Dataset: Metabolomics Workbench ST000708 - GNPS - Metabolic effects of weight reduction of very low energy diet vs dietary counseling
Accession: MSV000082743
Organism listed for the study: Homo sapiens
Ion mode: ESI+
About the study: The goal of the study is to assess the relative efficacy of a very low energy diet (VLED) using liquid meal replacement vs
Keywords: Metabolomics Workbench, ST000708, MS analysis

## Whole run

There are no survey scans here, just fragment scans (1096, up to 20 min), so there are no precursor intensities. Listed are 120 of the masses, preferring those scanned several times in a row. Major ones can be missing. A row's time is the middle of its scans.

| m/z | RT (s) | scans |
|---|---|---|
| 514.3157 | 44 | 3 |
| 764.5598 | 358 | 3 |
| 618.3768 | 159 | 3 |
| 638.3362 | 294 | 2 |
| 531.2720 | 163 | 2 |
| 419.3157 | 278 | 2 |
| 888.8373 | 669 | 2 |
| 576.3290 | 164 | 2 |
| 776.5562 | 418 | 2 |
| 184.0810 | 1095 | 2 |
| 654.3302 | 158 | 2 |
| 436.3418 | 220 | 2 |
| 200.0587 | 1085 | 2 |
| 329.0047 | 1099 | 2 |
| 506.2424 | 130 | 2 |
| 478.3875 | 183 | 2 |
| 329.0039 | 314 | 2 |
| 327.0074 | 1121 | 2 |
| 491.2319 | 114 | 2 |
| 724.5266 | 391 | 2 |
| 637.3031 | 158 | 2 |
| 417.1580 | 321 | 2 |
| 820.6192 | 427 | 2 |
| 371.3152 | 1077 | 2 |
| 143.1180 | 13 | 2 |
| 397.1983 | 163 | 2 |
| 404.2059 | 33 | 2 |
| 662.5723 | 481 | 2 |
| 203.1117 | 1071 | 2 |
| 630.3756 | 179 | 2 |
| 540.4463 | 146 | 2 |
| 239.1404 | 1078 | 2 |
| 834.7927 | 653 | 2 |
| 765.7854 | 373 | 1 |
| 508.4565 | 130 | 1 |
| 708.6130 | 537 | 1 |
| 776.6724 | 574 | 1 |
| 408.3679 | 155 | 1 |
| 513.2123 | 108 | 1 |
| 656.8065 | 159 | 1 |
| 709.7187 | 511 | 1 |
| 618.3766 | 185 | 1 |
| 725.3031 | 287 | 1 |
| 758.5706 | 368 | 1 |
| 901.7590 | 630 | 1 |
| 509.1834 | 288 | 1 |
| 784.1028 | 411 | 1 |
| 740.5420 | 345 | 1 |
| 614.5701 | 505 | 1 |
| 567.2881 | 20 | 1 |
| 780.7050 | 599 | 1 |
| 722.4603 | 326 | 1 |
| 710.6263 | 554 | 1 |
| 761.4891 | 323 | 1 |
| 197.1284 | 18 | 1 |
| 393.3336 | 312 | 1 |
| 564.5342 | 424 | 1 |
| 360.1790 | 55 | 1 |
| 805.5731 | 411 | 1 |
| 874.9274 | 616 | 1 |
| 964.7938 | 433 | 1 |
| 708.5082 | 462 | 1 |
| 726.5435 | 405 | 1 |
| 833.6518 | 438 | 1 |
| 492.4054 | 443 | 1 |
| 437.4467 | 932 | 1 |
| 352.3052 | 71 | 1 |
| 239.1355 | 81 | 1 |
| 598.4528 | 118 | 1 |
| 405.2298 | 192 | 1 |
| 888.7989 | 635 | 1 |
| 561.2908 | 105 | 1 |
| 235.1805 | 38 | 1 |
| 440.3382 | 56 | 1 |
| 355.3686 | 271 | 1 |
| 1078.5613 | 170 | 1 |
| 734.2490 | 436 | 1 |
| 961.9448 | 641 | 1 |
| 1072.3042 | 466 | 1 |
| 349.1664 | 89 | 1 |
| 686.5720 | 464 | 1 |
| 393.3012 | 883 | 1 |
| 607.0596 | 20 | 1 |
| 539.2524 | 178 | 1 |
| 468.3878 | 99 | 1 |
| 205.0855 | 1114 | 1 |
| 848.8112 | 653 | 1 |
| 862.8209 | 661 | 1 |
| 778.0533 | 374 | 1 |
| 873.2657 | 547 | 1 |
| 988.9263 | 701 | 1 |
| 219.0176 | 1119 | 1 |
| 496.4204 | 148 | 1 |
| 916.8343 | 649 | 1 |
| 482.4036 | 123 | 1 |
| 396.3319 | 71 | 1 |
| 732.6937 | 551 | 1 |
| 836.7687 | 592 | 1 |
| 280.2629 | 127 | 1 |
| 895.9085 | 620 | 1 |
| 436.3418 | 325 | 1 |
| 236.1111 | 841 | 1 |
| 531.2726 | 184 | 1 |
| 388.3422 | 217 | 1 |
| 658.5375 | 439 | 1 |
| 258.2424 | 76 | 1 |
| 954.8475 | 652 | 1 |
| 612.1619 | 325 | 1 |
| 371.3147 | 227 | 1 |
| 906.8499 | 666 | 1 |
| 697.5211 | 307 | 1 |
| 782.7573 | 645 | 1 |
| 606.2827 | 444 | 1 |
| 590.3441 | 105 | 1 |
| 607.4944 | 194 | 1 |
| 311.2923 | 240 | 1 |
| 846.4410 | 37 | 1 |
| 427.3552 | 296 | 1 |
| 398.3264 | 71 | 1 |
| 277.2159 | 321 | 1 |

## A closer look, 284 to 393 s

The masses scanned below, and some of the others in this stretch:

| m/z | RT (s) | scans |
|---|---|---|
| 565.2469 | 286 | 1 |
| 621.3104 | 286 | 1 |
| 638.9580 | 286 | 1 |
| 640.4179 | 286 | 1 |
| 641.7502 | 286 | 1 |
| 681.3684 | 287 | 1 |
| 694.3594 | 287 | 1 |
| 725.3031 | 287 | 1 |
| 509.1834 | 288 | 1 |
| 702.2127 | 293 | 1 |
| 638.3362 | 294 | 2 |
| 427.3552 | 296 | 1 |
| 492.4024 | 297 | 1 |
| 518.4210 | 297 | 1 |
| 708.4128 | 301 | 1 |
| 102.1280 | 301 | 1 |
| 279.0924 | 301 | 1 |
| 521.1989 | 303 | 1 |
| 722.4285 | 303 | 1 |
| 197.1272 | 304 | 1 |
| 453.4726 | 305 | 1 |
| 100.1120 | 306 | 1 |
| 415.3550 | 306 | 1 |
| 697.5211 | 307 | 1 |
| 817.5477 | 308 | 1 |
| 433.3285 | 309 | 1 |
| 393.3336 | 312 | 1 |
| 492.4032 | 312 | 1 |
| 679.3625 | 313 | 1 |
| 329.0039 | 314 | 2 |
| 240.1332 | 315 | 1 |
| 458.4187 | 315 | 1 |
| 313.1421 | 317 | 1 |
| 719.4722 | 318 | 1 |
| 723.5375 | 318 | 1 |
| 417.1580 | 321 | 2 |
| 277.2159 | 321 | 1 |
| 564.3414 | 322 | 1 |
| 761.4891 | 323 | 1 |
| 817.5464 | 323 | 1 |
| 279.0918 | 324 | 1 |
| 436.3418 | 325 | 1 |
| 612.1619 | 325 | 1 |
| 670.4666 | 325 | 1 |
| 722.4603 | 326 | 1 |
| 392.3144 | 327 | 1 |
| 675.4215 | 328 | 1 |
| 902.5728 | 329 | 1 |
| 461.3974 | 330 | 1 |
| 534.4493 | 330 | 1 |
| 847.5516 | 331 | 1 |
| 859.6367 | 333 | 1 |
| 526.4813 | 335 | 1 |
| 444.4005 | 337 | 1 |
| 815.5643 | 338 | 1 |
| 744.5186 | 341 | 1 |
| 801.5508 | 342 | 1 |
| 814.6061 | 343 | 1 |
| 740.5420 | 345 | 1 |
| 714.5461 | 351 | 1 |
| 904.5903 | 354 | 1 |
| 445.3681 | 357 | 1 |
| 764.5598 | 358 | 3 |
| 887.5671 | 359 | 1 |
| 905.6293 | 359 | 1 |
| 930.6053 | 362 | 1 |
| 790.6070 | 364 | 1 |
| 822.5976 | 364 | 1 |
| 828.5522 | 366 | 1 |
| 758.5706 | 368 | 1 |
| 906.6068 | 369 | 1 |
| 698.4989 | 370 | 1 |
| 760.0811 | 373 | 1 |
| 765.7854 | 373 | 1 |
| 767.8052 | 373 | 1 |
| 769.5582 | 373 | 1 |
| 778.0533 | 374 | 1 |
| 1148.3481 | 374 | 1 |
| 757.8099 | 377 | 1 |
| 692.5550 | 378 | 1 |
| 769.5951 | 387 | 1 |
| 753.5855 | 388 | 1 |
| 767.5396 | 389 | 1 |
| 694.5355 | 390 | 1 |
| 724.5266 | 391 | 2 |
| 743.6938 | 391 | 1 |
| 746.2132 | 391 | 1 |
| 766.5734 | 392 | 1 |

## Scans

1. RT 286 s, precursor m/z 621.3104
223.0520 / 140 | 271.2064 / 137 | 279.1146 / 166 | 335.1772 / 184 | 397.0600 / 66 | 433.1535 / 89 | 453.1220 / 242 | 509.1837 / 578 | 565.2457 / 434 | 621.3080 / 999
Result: C33H51O7P2+; most likely C33H50O7P2 as [M+H]+. No structure assigned. Likely class: Benzene and substituted derivatives.
Annotated peaks:
  621.3080 C33H51O7P2+ precursor
  565.2457 C29H43O7P2+ loss of C4H8
  509.1837 C25H35O7P2+ loss of C8H16
  453.1220 C21H27O7P2+ loss of C12H24
  433.1535 C19H31O7P2+ loss of C14H20
  397.0600 C17H19O7P2+
  279.1146 C15H20O3P+
  271.2064 C19H27O+
  223.0520 C11H12O3P+

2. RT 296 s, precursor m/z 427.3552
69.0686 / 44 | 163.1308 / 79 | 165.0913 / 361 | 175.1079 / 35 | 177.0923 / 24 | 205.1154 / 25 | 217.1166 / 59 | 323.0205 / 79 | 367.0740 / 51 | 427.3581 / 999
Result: Best ion formula, uncertain: C29H47O2+.
Candidates for C29H46O2 [M+H]+, with the chance of each:
  CC(C)=CCCC(C)=CCCC(C)CCCC1(C)CCc2c(C)c(O)c(C)c(C)c2O1, p=0.34
  Cc1c(C)c2c(c(C)c1O)CCC(C)(CCCC(C)CC=CC(C)C=CCC(C)C)O2, p=0.07
  not listed, p=0.59
Annotated peaks:
  427.3581 C29H47O2+ precursor
  177.0923 C11H13O2+
  165.0913 C10H13O2+

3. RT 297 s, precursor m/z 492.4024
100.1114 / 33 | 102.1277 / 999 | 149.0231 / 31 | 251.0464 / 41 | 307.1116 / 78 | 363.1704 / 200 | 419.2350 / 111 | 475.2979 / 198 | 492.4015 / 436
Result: Small ions: 102.1277 C6H16N+. Ranked ion formulas (unconfirmed): C30H54NO4+, score 0.21.

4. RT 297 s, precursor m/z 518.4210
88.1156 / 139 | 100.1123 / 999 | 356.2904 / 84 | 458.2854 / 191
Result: Small ions: 100.1123 C6H14N+. Ranked ion formulas (unconfirmed): C32H56NO4+, score 0.22.

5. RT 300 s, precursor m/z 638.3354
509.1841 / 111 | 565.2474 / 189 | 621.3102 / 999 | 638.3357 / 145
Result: Best ion formula, uncertain: C33H54NO7P2+.
Candidates for C33H50O7P2 [M+NH4]+, with the chance of each:
  CC(C)(C)c1ccc(OP2OCC3(CO2)COP(=O)(Oc2ccc(C(C)(C)C)cc2C(C)(C)C)OC3)c(C(C)(C)C)c1, p=0.39
  not listed, p=0.61
Annotated peaks:
  638.3357 C33H54NO7P2+ precursor
  621.3102 C33H51O7P2+ loss of NH3
  565.2474 C29H43O7P2+ loss of C4H11N
  509.1841 C25H35O7P2+ loss of C8H19N

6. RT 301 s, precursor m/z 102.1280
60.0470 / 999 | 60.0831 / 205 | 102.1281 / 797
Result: Best ion formula, uncertain: C6H16N+. Some main peaks are unassigned, so the spectrum may be mixed.

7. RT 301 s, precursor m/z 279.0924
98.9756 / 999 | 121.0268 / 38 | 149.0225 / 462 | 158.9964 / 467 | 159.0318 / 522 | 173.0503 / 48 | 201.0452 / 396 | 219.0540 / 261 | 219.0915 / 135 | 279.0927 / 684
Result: The ion is C18H16OP+. Some main peaks are unassigned, so the spectrum may be mixed.

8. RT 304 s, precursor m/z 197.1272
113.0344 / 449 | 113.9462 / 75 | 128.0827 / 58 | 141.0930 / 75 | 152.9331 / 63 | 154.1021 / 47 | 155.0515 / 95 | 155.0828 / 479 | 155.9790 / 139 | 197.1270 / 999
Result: Small ions: 113.0344 C4H5N2O2+. Ranked ion formulas (unconfirmed): C10H17N2O2+, score 0.13.

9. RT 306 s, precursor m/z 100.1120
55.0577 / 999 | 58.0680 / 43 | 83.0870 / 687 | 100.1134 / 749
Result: The ion is C6H14N+.

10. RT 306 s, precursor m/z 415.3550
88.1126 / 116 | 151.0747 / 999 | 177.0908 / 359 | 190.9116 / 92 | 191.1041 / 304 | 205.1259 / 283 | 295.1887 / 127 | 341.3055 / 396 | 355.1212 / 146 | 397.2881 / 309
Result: Best ion formula, uncertain: C28H47O2+. This scan alone may not settle the call.

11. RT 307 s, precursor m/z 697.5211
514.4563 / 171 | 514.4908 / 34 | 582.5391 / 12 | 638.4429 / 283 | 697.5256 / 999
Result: Best ion formula, uncertain: C37H75N2NaO6P+.

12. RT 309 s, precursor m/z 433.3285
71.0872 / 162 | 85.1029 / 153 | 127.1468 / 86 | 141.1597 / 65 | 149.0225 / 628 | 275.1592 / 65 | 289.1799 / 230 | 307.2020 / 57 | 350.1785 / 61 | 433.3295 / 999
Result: C27H45O4+; most likely C27H44O4 as [M+H]+. No structure assigned. Likely class: Benzene and substituted derivatives. This scan alone may not settle the call.
Candidates for C27H44O4 [M+H]+, with the chance of each:
  2-O-decyl 1-O-nonyl benzene-1,2-dicarboxylate, CCCCCCCCCCOC(=O)c1ccccc1C(=O)OCCCCCCCCC, p=0.11
  not listed, p=0.89
Annotated peaks:
  433.3295 C27H45O4+ precursor
  289.1799 C18H25O3+ loss of C9H20O
  149.0225 C8H5O3+

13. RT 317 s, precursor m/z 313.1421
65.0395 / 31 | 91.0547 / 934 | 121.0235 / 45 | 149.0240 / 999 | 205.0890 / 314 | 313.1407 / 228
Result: [M+H]+ of C19H20O4; probably Benzyl butyl phthalate, CCCCOC(=O)c1ccccc1C(=O)OCc1ccccc1 or a near isomer. Likely class: Benzene and substituted derivatives.
Candidates for C19H20O4 [M+H]+, with the chance of each:
  Benzyl butyl phthalate, CCCCOC(=O)c1ccccc1C(=O)OCc1ccccc1, p=0.45
  not listed, p=0.55
Annotated peaks:
  313.1407 C19H21O4+ precursor
  149.0240 C8H5O3+ loss of C11H16O
  91.0547 C7H7+

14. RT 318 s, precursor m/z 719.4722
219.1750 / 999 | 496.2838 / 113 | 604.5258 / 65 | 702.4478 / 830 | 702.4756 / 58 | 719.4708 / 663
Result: Precursor loses NH3 to 702.4478. Ranked ion formulas (unconfirmed): C42H63N4O6+, score 0.20.

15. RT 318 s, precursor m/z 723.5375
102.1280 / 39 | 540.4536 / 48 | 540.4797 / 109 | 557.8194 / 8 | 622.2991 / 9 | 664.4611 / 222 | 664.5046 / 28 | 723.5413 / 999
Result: The ion is C39H77N2NaO6P+. Likely class: Sphingolipids.
Annotated peaks:
  723.5413 C39H77N2NaO6P+ precursor
  102.1280 C6H16N+

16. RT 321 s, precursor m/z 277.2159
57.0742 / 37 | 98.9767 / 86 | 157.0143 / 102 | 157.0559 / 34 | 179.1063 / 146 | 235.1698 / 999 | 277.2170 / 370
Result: Precursor loses C3H6 to 235.1698. Ranked ion formulas (unconfirmed): C18H29O2+, score 0.62. If C18H29O2+: assigned ions: 235.1698 C15H23O2+, 179.1063 C11H15O2+.

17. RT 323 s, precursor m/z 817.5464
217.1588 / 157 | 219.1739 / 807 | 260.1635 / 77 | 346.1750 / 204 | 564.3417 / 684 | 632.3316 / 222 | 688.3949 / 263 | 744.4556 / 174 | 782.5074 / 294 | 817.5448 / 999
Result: C48H73N4O7+; most likely C48H69N3O7 as [M+NH4]+. No structure assigned. Likely class: Benzene and substituted derivatives.
Candidates for C48H69N3O7 [M+NH4]+, with the chance of each:
  CC(C)(C)c1cc(Cn2c(=O)n(Cc3cc(C(C)(C)C)c(O)c(C(C)(C)C)c3)c(=O)n(C(O)c3cc(C(C)(C)C)c(O)c(C(C)(C)C)c3)c2=O)cc(C(C)(C)C)c1O (in silico), p=0.12
  CC(C)(C)c1cc(Cn2c(=O)n(Cc3cc(C(C)(C)C)c(O)c(C(C)(C)C)c3)c(=O)n(Cc3cc(C(C)(C)C)c(O)c(C(C)(C)CO)c3)c2=O)cc(C(C)(C)C)c1O (in silico), p=0.04
  not listed, p=0.84
Annotated peaks:
  817.5448 C48H73N4O7+ precursor
  782.5074 C48H68N3O6+ loss of H2O + NH3
  744.4556 C44H62N3O7+ loss of C4H11N
  688.3949 C40H54N3O7+ loss of C8H19N
  632.3316 C36H46N3O7+ loss of C12H27N
  564.3417 C33H46N3O5+
  346.1750 C18H24N3O4+
  219.1739 C15H23O+
  217.1588 C15H21O+

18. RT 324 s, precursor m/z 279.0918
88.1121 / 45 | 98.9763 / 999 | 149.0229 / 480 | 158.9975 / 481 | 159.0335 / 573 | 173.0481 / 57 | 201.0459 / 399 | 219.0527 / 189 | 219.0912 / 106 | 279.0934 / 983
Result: Reads as metal adduct ion.

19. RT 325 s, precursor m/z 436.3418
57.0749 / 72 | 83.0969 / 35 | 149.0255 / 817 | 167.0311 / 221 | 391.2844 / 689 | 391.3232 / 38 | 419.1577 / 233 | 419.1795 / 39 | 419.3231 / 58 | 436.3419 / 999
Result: Best ion formula, uncertain: C26H46NO4+. This spectrum alone may not be enough to confirm it.

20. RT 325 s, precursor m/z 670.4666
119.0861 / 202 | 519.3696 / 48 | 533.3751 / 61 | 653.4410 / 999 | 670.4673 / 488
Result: C40H64NO7+; most likely C40H60O7 as [M+NH4]+. No structure assigned.
Annotated peaks:
  670.4673 C40H64NO7+ precursor
  653.4410 C40H61O7+ loss of NH3
  519.3696 C31H51O6+ loss of C9H13NO
  119.0861 C9H11+

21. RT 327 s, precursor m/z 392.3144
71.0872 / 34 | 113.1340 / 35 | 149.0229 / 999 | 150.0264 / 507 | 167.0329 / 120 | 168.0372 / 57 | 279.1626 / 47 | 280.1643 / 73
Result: Best ion formula, uncertain: C24H42NO3+. This spectrum alone may not be enough to confirm it.
Annotated peaks:
  149.0229 C8H5O3+

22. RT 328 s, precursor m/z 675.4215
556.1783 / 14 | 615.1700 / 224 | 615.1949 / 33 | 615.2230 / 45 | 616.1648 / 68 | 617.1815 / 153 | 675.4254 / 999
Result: Comes out with scan 20, and together they fit one molecule, C40H60O7, as [M+NH4]+ there and [M+Na]+ here. That would make the ion C40H60NaO7+.

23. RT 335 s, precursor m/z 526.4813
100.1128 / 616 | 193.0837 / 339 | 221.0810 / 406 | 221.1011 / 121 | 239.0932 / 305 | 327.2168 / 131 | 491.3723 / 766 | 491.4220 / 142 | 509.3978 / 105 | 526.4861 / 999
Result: Best ion formula, uncertain: C32H64NO4+.

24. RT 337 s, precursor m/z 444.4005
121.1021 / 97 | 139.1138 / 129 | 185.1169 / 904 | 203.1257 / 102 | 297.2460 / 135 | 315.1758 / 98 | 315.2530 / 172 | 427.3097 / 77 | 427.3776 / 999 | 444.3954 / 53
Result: Small ions: 121.1021 C9H13+. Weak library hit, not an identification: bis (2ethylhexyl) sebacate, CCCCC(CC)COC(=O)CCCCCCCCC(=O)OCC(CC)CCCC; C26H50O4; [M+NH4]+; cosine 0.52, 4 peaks.

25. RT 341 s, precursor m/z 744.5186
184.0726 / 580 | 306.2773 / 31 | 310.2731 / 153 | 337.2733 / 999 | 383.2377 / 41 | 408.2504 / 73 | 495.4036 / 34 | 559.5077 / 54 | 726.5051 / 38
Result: Probably PS O-34:3, C40H74NO9P, as [M+H]+.
Annotated peaks:
  559.5077 C37H67O3+ loss of C3H8NO6P
  408.2504 C19H39NO6P+
  337.2733 C21H37O3+
  310.2731 C19H36NO2+
  184.0726 C5H15NO4P+

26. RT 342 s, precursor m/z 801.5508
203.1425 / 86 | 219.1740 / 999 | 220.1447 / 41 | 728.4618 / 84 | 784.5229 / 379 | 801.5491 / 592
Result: Tentatively Irganox 3114, CC(C)(C)c1cc(Cn2c(=O)n(Cc3cc(C(C)(C)C)c(O)c(C(C)(C)C)c3)c(=O)n(Cc3cc(C(C)(C)C)c(O)c(C(C)(C)C)c3)c2=O)cc(C(C)(C)C)c1O (C48H69N3O6, [M+NH4]+). Likely class: Benzene and substituted derivatives.
Candidates for C48H69N3O6 [M+NH4]+, with the chance of each:
  Irganox 3114, CC(C)(C)c1cc(Cn2c(=O)n(Cc3cc(C(C)(C)C)c(O)c(C(C)(C)C)c3)c(=O)n(Cc3cc(C(C)(C)C)c(O)c(C(C)(C)C)c3)c2=O)cc(C(C)(C)C)c1O, p=0.66
  not listed, p=0.34
Annotated peaks:
  801.5491 C48H73N4O6+ precursor
  784.5229 C48H70N3O6+ loss of NH3
  728.4618 C44H62N3O6+ loss of C4H11N
  220.1447 C12H18N3O+
  219.1740 C15H23O+
  203.1425 C14H19O+

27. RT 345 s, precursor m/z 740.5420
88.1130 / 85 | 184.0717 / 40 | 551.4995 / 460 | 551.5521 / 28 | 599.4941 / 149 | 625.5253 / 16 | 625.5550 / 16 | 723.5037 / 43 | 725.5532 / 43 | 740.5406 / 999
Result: Best ion formula, uncertain: C38H79NO10P+.

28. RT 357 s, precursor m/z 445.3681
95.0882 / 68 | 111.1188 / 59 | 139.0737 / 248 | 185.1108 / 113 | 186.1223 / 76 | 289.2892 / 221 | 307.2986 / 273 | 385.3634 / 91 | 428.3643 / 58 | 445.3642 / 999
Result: No confident match or formula.

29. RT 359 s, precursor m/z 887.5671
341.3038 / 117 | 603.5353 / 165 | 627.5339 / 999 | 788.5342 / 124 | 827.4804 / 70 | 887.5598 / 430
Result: A weak lead: PI 38:4, C47H83O13P, [M+H]+.
Annotated peaks:
  887.5598 C47H84O13P+ precursor
  627.5339 C41H71O4+
  603.5353 C39H71O4+
  341.3038 C21H41O3+

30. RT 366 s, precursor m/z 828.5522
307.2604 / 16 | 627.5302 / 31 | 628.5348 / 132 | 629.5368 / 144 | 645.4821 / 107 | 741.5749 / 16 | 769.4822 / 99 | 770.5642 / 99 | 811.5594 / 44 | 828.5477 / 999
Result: The ion is C46H80NNaO8P+. Likely class: Glycerophospholipids.
Annotated peaks:
  828.5477 C46H80NNaO8P+ precursor
  769.4822 C43H71NaO8P+ loss of C3H9N
  307.2604 C18H36NaO2+

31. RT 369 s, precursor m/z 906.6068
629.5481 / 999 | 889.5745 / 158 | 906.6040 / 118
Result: A weak lead: PI 38:3, C47H85O13P, [M+NH4]+.
Annotated peaks:
  906.6040 C47H89NO13P+ precursor
  629.5481 C41H73O4+

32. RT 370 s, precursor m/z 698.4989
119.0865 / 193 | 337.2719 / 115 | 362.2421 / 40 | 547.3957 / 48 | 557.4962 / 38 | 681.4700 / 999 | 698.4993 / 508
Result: Best ion formula, uncertain: C42H68NO7+.
Candidates for C42H64O7 [M+NH4]+, with the chance of each:
  CCCCCCCCCCCCCCCCCC(=O)OCC(O)C1OC(c2ccc(C)c(C)c2)OC2COC(c3ccc(C)c(C)c3)OC21, p=0.14
  not listed, p=0.86
Annotated peaks:
  698.4993 C42H68NO7+ precursor
  681.4700 C42H65O7+ loss of NH3
  337.2719 C21H37O3+
  119.0865 C9H11+

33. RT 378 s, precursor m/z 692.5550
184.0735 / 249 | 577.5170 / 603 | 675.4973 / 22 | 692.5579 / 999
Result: Ranked ion formulas (unconfirmed): C38H79NO7P+, score 0.49.

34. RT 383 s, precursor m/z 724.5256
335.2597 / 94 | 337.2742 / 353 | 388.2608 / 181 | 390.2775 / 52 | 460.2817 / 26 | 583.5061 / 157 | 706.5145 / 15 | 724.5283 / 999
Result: A weak lead: PE O-36:5, C41H74NO7P, [M+H]+.
Annotated peaks:
  724.5283 C41H75NO7P+ precursor
  706.5145 C41H73NO6P+ loss of H2O
  583.5061 C39H67O3+ loss of C2H8NO4P
  460.2817 C23H43NO6P+
  388.2608 C20H39NO4P+
  337.2742 C21H37O3+
  335.2597 C21H35O3+

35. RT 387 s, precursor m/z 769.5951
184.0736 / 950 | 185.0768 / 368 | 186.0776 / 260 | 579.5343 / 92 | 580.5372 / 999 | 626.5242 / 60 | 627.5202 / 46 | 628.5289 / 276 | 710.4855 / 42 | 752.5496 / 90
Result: Best ion formula, uncertain: C44H83NO7P+. The selected precursor is its M+1 isotope peak.

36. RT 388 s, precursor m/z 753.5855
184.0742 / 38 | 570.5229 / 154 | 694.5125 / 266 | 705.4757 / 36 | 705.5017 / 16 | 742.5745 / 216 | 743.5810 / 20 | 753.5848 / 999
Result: C41H83N2NaO6P+; most likely C41H83N2O6P as [M+Na]+. No structure assigned. This scan alone may not settle the call.
Annotated peaks:
  753.5848 C41H83N2NaO6P+ precursor
  694.5125 C38H74NNaO6P+ loss of C3H9N

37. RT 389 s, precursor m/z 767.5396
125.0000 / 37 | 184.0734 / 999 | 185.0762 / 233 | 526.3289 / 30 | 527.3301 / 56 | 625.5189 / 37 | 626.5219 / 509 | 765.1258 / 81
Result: The ion is C43H77NO8P+. Likely class: Glycerophospholipids. The selected precursor is its M+1 isotope peak.

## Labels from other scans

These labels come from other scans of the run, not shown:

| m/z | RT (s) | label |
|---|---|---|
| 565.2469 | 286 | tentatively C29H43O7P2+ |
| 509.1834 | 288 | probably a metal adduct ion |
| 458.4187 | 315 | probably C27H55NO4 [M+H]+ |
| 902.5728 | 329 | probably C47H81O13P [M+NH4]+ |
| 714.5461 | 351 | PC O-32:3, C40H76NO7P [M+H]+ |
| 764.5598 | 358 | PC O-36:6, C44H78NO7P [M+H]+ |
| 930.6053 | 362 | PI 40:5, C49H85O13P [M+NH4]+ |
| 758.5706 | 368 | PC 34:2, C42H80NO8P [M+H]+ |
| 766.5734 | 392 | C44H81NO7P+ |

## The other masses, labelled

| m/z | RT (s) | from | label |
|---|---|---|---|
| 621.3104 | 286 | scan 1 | probably C33H50O7P2 [M+H]+ |
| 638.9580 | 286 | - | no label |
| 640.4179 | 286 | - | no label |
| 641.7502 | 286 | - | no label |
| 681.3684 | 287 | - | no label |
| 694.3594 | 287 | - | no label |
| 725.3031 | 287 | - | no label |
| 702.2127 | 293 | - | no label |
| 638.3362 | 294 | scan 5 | tentatively C33H54NO7P2+ |
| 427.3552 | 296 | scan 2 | tentatively C29H47O2+ |
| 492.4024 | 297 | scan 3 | no label |
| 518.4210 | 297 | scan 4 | no label |
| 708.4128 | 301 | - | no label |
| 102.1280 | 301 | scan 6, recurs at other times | tentatively C6H16N+ (the spectrum may be mixed) (perhaps background, or a peak's tail) |
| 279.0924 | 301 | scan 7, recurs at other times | probably C18H16OP+ (the spectrum may be mixed) (perhaps background, or a peak's tail) |
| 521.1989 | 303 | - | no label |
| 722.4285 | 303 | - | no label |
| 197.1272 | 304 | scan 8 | no label |
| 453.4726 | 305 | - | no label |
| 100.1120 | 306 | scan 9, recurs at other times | probably C6H14N+ (perhaps background, or a peak's tail) |
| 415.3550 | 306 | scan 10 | tentatively C28H47O2+ |
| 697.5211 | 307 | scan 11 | tentatively C37H75N2NaO6P+ |
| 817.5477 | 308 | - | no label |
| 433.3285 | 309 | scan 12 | probably C27H44O4 [M+H]+ |
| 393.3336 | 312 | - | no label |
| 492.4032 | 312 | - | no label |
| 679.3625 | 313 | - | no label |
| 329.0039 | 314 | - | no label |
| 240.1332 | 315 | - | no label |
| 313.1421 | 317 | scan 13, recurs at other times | likely Benzyl butyl phthalate or an isomer, C19H20O4 [M+H]+, usually a lab contaminant (perhaps background, or a peak's tail) |
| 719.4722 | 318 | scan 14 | no label |
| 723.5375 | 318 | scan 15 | C39H77N2NaO6P+ |
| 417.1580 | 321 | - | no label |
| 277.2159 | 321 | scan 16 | no label |
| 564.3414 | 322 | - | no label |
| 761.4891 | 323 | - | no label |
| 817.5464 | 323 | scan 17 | probably C48H69N3O7 [M+NH4]+ |
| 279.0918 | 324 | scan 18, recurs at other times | probably a metal adduct ion (perhaps background, or a peak's tail) |
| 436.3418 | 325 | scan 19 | tentatively C26H46NO4+ |
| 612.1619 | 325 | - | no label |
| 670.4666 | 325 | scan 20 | probably C40H60O7 [M+NH4]+ |
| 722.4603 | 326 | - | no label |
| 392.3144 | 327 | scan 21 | tentatively C24H42NO3+ |
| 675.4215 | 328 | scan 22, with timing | probably [M+Na]+ of the molecule that gives 670.4666 (C40H60O7) |
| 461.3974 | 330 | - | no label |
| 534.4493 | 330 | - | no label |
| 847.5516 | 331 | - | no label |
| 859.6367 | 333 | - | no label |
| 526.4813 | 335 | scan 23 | tentatively C32H64NO4+ |
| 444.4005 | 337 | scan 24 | no label |
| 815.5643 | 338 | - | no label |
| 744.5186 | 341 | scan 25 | likely PS O-34:3, C40H74NO9P [M+H]+ |
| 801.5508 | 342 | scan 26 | tentatively Irganox 3114, C48H69N3O6 [M+NH4]+, usually a lab contaminant |
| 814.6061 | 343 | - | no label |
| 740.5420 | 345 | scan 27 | tentatively C38H79NO10P+ |
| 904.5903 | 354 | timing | probably [M+NH4]+ of the molecule that gives 887.5671 (tentatively PI 38:4) |
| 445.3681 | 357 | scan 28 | no label |
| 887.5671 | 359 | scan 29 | tentatively PI 38:4, C47H83O13P [M+H]+ |
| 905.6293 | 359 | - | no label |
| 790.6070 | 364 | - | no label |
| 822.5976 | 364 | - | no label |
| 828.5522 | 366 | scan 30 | C46H80NNaO8P+ |
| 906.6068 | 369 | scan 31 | tentatively PI 38:3, C47H85O13P [M+NH4]+ |
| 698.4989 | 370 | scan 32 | tentatively C42H68NO7+ |
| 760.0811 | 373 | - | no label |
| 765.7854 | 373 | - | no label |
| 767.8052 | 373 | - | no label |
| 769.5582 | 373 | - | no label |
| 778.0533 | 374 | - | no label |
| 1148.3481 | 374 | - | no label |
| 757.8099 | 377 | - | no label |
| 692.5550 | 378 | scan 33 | no label |
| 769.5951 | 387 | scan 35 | perhaps an isotope peak of C44H83NO7P+ |
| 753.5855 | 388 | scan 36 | probably C41H83N2O6P [M+Na]+ |
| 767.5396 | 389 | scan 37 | perhaps an isotope peak of C43H77NO8P+ |
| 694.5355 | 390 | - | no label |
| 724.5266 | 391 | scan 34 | tentatively PE O-36:5, C41H74NO7P [M+H]+ |
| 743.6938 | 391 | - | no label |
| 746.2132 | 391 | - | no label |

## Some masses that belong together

- At 325 s, 2 masses probably come from one molecule, C40H60O7: 670.4666 [M+NH4]+ and 675.4215 [M+Na]+.
- At 359 s, 2 masses probably come from one molecule, tentatively PI 38:4 (C47H83O13P): 887.5671 [M+H]+ and 904.5903 [M+NH4]+.